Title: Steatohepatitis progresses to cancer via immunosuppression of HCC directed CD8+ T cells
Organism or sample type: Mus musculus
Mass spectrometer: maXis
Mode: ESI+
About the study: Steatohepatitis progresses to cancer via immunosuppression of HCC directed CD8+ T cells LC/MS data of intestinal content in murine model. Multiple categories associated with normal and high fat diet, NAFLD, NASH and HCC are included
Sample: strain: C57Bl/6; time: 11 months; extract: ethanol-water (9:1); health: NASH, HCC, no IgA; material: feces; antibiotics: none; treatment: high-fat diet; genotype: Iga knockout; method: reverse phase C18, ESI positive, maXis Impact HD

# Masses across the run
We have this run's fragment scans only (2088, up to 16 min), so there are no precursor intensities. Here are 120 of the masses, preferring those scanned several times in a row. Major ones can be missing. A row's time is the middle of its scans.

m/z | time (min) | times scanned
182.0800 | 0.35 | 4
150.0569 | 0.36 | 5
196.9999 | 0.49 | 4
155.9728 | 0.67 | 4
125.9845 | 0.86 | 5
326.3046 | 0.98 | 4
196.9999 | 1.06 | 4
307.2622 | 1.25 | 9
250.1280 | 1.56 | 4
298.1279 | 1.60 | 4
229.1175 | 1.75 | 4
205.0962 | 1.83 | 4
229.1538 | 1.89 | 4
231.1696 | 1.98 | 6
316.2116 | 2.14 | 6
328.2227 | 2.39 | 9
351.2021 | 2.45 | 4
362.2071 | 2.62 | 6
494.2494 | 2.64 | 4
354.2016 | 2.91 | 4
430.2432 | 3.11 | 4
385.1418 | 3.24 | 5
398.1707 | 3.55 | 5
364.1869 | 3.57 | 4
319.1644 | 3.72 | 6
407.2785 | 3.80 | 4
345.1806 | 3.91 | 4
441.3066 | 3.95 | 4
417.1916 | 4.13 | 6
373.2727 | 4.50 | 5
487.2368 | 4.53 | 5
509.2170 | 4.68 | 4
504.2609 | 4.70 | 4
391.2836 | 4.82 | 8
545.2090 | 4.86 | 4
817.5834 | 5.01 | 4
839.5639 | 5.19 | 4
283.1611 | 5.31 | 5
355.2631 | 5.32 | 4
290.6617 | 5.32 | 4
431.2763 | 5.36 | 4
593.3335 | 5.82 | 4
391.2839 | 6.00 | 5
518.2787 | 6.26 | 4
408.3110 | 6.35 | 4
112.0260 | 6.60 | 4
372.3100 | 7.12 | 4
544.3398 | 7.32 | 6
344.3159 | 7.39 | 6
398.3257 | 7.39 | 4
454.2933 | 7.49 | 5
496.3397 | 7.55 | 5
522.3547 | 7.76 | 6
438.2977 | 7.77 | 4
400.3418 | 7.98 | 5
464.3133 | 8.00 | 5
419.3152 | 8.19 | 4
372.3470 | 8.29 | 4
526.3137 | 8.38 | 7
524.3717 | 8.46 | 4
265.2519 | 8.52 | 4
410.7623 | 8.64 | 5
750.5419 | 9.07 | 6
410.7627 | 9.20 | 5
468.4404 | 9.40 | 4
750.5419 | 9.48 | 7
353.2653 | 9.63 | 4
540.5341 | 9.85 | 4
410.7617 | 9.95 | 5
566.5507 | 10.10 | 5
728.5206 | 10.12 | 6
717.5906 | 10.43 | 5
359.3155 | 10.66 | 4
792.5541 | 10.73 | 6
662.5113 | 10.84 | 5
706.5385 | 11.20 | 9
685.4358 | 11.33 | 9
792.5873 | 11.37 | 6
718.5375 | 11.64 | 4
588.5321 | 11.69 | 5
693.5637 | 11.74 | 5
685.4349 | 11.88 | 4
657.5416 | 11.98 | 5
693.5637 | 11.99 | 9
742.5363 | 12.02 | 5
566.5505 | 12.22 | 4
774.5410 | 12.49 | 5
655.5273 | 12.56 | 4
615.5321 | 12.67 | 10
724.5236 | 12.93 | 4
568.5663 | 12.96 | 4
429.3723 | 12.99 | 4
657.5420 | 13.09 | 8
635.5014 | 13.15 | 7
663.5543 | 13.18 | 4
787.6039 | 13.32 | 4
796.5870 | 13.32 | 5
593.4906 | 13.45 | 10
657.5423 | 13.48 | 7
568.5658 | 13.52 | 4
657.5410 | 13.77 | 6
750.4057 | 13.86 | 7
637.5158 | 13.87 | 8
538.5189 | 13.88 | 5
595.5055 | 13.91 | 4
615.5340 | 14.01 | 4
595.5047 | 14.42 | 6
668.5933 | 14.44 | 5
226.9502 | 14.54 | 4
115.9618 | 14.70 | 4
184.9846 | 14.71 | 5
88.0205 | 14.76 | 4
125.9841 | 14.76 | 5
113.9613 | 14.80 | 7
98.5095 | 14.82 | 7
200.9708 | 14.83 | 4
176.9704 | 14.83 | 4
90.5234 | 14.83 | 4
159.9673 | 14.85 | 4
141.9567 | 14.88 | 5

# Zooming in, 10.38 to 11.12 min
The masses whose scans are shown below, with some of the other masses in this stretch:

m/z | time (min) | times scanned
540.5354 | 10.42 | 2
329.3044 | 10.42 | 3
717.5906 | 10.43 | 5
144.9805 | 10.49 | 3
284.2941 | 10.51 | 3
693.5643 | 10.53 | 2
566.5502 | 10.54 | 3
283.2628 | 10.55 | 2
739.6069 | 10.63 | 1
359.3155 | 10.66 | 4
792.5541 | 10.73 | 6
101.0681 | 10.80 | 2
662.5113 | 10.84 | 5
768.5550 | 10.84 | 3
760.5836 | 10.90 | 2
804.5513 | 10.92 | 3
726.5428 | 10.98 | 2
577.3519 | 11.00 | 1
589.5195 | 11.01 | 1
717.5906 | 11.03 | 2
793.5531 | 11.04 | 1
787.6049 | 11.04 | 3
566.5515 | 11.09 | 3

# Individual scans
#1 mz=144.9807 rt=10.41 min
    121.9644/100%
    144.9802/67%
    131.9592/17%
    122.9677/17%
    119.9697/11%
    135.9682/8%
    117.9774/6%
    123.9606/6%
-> Likely inorganic or metal-containing ion.

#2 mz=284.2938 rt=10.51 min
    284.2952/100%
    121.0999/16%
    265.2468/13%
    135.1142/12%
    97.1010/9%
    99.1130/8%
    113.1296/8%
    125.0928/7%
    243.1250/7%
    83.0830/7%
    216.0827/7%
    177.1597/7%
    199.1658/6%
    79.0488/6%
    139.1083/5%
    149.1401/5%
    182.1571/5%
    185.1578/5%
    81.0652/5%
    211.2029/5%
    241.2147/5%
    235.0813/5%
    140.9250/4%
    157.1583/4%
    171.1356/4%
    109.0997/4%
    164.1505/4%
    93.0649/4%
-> Best ion formula, uncertain: C18H38NO+.

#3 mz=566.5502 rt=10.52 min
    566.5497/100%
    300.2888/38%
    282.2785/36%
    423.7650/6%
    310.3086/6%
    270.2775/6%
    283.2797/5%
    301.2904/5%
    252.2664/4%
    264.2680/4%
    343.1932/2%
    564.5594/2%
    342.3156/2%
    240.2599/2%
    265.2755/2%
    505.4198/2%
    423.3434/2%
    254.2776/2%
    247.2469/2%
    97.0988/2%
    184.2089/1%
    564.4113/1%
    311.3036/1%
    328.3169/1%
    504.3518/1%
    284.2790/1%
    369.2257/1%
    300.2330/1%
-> Composition C36H72NO3+; not identified further.
Peak assignments: m/z 566.5497 C36H72NO3+ precursor; m/z 310.3086 C20H40NO+; m/z 300.2888 C18H38NO2+; m/z 282.2785 C18H36NO+; m/z 270.2775 C17H36NO+; m/z 264.2680 C18H34N+

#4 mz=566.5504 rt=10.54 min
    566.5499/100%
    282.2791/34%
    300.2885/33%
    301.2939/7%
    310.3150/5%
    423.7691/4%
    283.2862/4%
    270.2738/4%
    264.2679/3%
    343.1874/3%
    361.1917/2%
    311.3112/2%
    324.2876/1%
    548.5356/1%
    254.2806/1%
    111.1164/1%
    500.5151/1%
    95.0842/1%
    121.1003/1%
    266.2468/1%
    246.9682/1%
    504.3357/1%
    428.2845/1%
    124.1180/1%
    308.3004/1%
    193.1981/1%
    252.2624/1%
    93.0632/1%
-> Composition C36H72NO3+; not identified further.
Peak assignments: m/z 566.5499 C36H72NO3+ precursor; m/z 548.5356 C36H70NO2+ (loss of H2O); m/z 324.2876 C20H38NO2+; m/z 300.2885 C18H38NO2+; m/z 282.2791 C18H36NO+; m/z 264.2679 C18H34N+

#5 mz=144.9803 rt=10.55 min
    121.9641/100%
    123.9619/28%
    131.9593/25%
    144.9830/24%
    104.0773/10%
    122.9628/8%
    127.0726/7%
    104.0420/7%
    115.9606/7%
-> Likely inorganic or metal-containing ion.

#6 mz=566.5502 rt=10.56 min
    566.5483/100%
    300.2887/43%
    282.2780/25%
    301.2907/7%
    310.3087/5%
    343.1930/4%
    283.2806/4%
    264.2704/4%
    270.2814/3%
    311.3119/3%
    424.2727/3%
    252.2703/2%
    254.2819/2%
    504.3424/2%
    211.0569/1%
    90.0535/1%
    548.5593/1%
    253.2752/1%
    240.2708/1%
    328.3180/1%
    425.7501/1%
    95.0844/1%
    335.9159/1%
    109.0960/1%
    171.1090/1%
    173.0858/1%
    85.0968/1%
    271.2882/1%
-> Composition C36H72NO3+; not identified further.
Peak assignments: m/z 566.5483 C36H72NO3+ precursor; m/z 310.3087 C20H40NO+; m/z 300.2887 C18H38NO2+; m/z 282.2780 C18H36NO+; m/z 264.2704 C18H34N+; m/z 252.2703 C17H34N+

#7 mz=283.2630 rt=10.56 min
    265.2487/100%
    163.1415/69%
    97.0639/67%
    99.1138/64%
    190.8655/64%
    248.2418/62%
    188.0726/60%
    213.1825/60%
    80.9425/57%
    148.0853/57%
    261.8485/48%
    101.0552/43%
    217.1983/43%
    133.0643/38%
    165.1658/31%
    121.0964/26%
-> Best ion formula, uncertain: C18H35O2+. Much of the strong signal is not assigned to this ion.

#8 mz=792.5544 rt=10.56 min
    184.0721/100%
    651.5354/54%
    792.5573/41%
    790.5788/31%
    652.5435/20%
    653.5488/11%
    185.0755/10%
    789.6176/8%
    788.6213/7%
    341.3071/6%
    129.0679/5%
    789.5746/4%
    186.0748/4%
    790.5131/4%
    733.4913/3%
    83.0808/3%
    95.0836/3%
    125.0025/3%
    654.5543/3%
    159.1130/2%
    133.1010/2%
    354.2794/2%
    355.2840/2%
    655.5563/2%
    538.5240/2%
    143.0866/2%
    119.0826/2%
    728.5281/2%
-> Composition C45H79NO8P+; not identified further. Likely class: Glycerophospholipids.
Peak assignments: m/z 792.5573 C45H79NO8P+ precursor; m/z 653.5488 C43H73O4+ (loss of C2H6NO4P); m/z 652.5435 C39H75NO4P+ (loss of C6H4O4); m/z 651.5354 C43H71O4+ (loss of C2H8NO4P); m/z 184.0721 C5H15NO4P+

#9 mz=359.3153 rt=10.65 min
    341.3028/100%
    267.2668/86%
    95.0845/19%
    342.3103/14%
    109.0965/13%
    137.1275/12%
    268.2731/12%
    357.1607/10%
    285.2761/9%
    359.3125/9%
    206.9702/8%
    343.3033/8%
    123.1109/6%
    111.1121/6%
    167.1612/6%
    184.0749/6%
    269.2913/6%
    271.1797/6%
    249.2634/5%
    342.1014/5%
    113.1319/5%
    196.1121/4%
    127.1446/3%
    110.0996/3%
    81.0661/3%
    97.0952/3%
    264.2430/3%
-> Likely the lipid MG 18:0 (C21H42O4, [M+H]+). A better scan would help confirm this.
Peak assignments: m/z 359.3125 C21H43O4+ precursor; m/z 341.3028 C21H41O3+ (loss of H2O); m/z 267.2668 C18H35O+ (loss of C3H8O3); m/z 113.1319 C8H17+; m/z 95.0845 C7H11+

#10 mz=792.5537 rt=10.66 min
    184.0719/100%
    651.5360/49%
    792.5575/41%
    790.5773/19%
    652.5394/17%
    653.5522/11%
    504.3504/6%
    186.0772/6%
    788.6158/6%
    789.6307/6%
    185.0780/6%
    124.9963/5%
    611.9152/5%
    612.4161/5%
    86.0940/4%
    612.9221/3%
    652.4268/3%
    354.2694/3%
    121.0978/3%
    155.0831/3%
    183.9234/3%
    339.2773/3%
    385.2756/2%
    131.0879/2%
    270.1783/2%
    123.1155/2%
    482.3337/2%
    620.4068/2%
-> Best ion formula, uncertain: C45H79NO8P+.
Peak assignments: m/z 792.5575 C45H79NO8P+ precursor; m/z 653.5522 C43H73O4+ (loss of C2H6NO4P); m/z 651.5360 C43H71O4+ (loss of C2H8NO4P); m/z 184.0719 C5H15NO4P+

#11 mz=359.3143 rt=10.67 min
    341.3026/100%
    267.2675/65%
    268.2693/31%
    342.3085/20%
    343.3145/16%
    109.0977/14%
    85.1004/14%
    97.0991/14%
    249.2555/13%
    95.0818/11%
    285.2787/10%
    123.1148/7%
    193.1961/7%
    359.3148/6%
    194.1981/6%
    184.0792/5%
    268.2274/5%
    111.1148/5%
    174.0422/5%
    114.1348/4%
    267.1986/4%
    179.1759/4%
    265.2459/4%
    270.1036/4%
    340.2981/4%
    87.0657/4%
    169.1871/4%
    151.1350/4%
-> Tentatively the lipid MG 18:0 (C21H42O4, [M+H]+). A better scan would help confirm this.
Peak assignments: m/z 359.3148 C21H43O4+ precursor; m/z 341.3026 C21H41O3+ (loss of H2O); m/z 285.2787 C18H37O2+ (loss of C3H6O2); m/z 267.2675 C18H35O+ (loss of C3H8O3); m/z 193.1961 C14H25+; m/z 85.1004 C6H13+

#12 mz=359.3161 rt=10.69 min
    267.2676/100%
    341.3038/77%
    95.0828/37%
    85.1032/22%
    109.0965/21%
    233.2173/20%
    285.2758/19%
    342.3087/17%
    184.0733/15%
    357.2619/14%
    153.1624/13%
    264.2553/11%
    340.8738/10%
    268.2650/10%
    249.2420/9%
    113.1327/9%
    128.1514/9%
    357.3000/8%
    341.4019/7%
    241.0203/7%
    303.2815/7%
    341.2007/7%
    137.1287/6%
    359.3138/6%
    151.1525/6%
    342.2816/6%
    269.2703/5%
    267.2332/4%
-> Tentatively the lipid MG 18:0 (C21H42O4, [M+H]+).

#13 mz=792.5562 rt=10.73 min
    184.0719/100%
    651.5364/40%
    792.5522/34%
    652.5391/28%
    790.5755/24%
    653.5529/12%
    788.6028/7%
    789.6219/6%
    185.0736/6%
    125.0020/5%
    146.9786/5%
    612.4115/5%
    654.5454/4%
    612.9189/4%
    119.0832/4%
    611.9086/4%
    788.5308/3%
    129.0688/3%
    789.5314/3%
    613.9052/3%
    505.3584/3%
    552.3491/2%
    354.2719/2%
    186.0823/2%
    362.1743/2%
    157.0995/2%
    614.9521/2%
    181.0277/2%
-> Best ion formula, uncertain: C45H79NO8P+.
Peak assignments: m/z 792.5522 C45H79NO8P+ precursor; m/z 653.5529 C43H73O4+ (loss of C2H6NO4P); m/z 651.5364 C43H71O4+ (loss of C2H8NO4P); m/z 184.0719 C5H15NO4P+

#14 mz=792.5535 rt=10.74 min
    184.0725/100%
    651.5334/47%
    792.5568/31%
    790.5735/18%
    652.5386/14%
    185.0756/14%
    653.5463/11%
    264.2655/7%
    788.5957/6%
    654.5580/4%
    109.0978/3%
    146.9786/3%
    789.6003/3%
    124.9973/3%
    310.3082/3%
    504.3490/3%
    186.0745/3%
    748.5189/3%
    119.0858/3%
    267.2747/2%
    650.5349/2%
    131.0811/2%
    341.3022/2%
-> Composition C45H79NO8P+; not identified further.
Peak assignments: m/z 792.5568 C45H79NO8P+ precursor; m/z 651.5334 C43H71O4+ (loss of C2H8NO4P); m/z 184.0725 C5H15NO4P+

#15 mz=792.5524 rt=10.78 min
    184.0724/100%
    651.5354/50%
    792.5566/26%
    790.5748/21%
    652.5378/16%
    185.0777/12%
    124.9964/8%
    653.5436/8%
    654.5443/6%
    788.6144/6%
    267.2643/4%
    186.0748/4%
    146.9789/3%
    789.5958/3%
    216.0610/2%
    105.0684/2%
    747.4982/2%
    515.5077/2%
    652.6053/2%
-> Composition C45H79NO8P+; not identified further.
Peak assignments: m/z 792.5566 C45H79NO8P+ precursor; m/z 651.5354 C43H71O4+ (loss of C2H8NO4P); m/z 184.0724 C5H15NO4P+

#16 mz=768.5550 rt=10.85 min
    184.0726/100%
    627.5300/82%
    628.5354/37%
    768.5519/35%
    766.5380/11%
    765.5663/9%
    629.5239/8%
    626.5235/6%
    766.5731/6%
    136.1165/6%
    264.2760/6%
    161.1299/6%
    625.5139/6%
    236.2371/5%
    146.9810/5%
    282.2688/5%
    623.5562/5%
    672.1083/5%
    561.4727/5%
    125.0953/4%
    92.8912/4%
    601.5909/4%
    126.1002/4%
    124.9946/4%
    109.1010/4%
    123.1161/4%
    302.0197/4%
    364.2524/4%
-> Composition C43H79NO8P+; not identified further.
Peak assignments: m/z 768.5519 C43H79NO8P+ precursor; m/z 629.5239 C37H74O5P+ (loss of C6H5NO3); m/z 626.5235 C37H73NO4P+ (loss of C6H6O4); m/z 601.5909 C41H77O2+ (loss of C2H2NO6P); m/z 236.2371 C16H30N+; m/z 184.0726 C5H15NO4P+; m/z 125.0953 C8H13O+

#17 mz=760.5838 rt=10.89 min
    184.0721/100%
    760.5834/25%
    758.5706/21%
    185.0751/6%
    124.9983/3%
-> Fragments are those of a phosphatidylcholine. Mass fits PC 34:1, C42H82NO8P, as [M+H]+.
Peak assignments: m/z 760.5834 C42H83NO8P+ precursor; m/z 184.0721 C5H15NO4P+

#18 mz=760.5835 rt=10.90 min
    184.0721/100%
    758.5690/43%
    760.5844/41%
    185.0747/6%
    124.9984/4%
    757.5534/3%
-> PC 34:1, C42H82NO8P, [M+H]+; phosphatidylcholine by its class-specific fragments.
Peak assignments: m/z 760.5844 C42H83NO8P+ precursor; m/z 184.0721 C5H15NO4P+

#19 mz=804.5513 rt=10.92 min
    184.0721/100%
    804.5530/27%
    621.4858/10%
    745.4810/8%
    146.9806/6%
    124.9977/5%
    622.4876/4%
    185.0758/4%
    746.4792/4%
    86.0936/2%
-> Lipid PC 38:7 (C46H78NO8P, [M+H]+); chains and positions are not fixed.
Peak assignments: m/z 804.5530 C46H79NO8P+ precursor; m/z 745.4810 C43H70O8P+ (loss of C3H9N); m/z 184.0721 C5H15NO4P+

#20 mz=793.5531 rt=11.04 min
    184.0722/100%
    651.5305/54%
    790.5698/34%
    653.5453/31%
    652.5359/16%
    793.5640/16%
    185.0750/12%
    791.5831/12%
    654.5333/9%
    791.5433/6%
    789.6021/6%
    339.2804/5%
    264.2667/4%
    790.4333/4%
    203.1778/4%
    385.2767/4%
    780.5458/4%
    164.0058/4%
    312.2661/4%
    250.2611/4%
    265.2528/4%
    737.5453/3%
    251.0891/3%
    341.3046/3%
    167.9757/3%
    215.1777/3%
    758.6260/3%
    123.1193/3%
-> Best ion formula, uncertain: C45H79NO8P+. What was isolated is the M+1 isotope of that ion.

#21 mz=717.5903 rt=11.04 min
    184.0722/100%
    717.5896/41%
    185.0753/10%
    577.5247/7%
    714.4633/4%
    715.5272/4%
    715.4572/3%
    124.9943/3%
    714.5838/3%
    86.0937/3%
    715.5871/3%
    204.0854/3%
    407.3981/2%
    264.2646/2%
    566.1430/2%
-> sphingomyelin; SM 35:1;O2; C40H81N2O6P; [M+H]+.
Peak assignments: m/z 717.5896 C40H82N2O6P+ precursor; m/z 184.0722 C5H15NO4P+

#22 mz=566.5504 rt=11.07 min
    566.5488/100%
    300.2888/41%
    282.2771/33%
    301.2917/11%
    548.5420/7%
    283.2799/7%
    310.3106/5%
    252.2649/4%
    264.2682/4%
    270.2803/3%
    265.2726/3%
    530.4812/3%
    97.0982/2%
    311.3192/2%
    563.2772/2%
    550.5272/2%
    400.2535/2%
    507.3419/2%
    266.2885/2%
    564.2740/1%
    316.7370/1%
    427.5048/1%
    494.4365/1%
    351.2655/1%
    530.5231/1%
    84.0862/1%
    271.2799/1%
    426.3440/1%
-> Composition C36H72NO3+; not identified further.
Peak assignments: m/z 566.5488 C36H72NO3+ precursor; m/z 548.5420 C36H70NO2+ (loss of H2O); m/z 310.3106 C20H40NO+; m/z 300.2888 C18H38NO2+; m/z 282.2771 C18H36NO+; m/z 270.2803 C17H36NO+; m/z 264.2682 C18H34N+

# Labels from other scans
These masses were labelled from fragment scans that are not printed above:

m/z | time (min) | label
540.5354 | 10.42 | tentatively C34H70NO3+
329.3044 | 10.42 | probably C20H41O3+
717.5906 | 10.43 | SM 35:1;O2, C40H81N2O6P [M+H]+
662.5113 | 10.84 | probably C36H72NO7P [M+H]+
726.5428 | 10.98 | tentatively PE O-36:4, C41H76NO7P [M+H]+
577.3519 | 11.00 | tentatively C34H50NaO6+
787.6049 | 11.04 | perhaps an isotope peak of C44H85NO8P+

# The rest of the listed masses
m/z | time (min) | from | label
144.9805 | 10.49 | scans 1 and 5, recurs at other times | probably an inorganic or metal-containing ion (perhaps background, or a peak's tail)
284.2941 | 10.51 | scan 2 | tentatively C18H38NO+
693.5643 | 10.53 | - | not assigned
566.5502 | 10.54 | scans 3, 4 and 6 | C36H72NO3+
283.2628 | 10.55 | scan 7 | tentatively C18H35O2+ (the spectrum may be mixed)
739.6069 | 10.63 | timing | probably [2M+Na]+ of the molecule that gives 359.3155 (likely MG 18:0)
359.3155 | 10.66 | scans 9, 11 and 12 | likely MG 18:0, C21H42O4 [M+H]+
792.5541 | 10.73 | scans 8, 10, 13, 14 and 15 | C45H79NO8P+
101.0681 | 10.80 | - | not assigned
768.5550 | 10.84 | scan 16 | C43H79NO8P+
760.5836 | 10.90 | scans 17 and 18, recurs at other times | PC 34:1, C42H82NO8P [M+H]+ (perhaps background, or a peak's tail)
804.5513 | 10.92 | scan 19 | PC 38:7, C46H78NO8P [M+H]+
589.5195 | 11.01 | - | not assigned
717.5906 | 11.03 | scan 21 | SM 35:1;O2, C40H81N2O6P [M+H]+
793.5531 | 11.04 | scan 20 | perhaps an isotope peak of C45H79NO8P+
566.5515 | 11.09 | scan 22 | C36H72NO3+

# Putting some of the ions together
- At 10.66 min, 2 masses probably come from one molecule, likely MG 18:0 (C21H42O4): 359.3155 [M+H]+ and 739.6069 [2M+Na]+.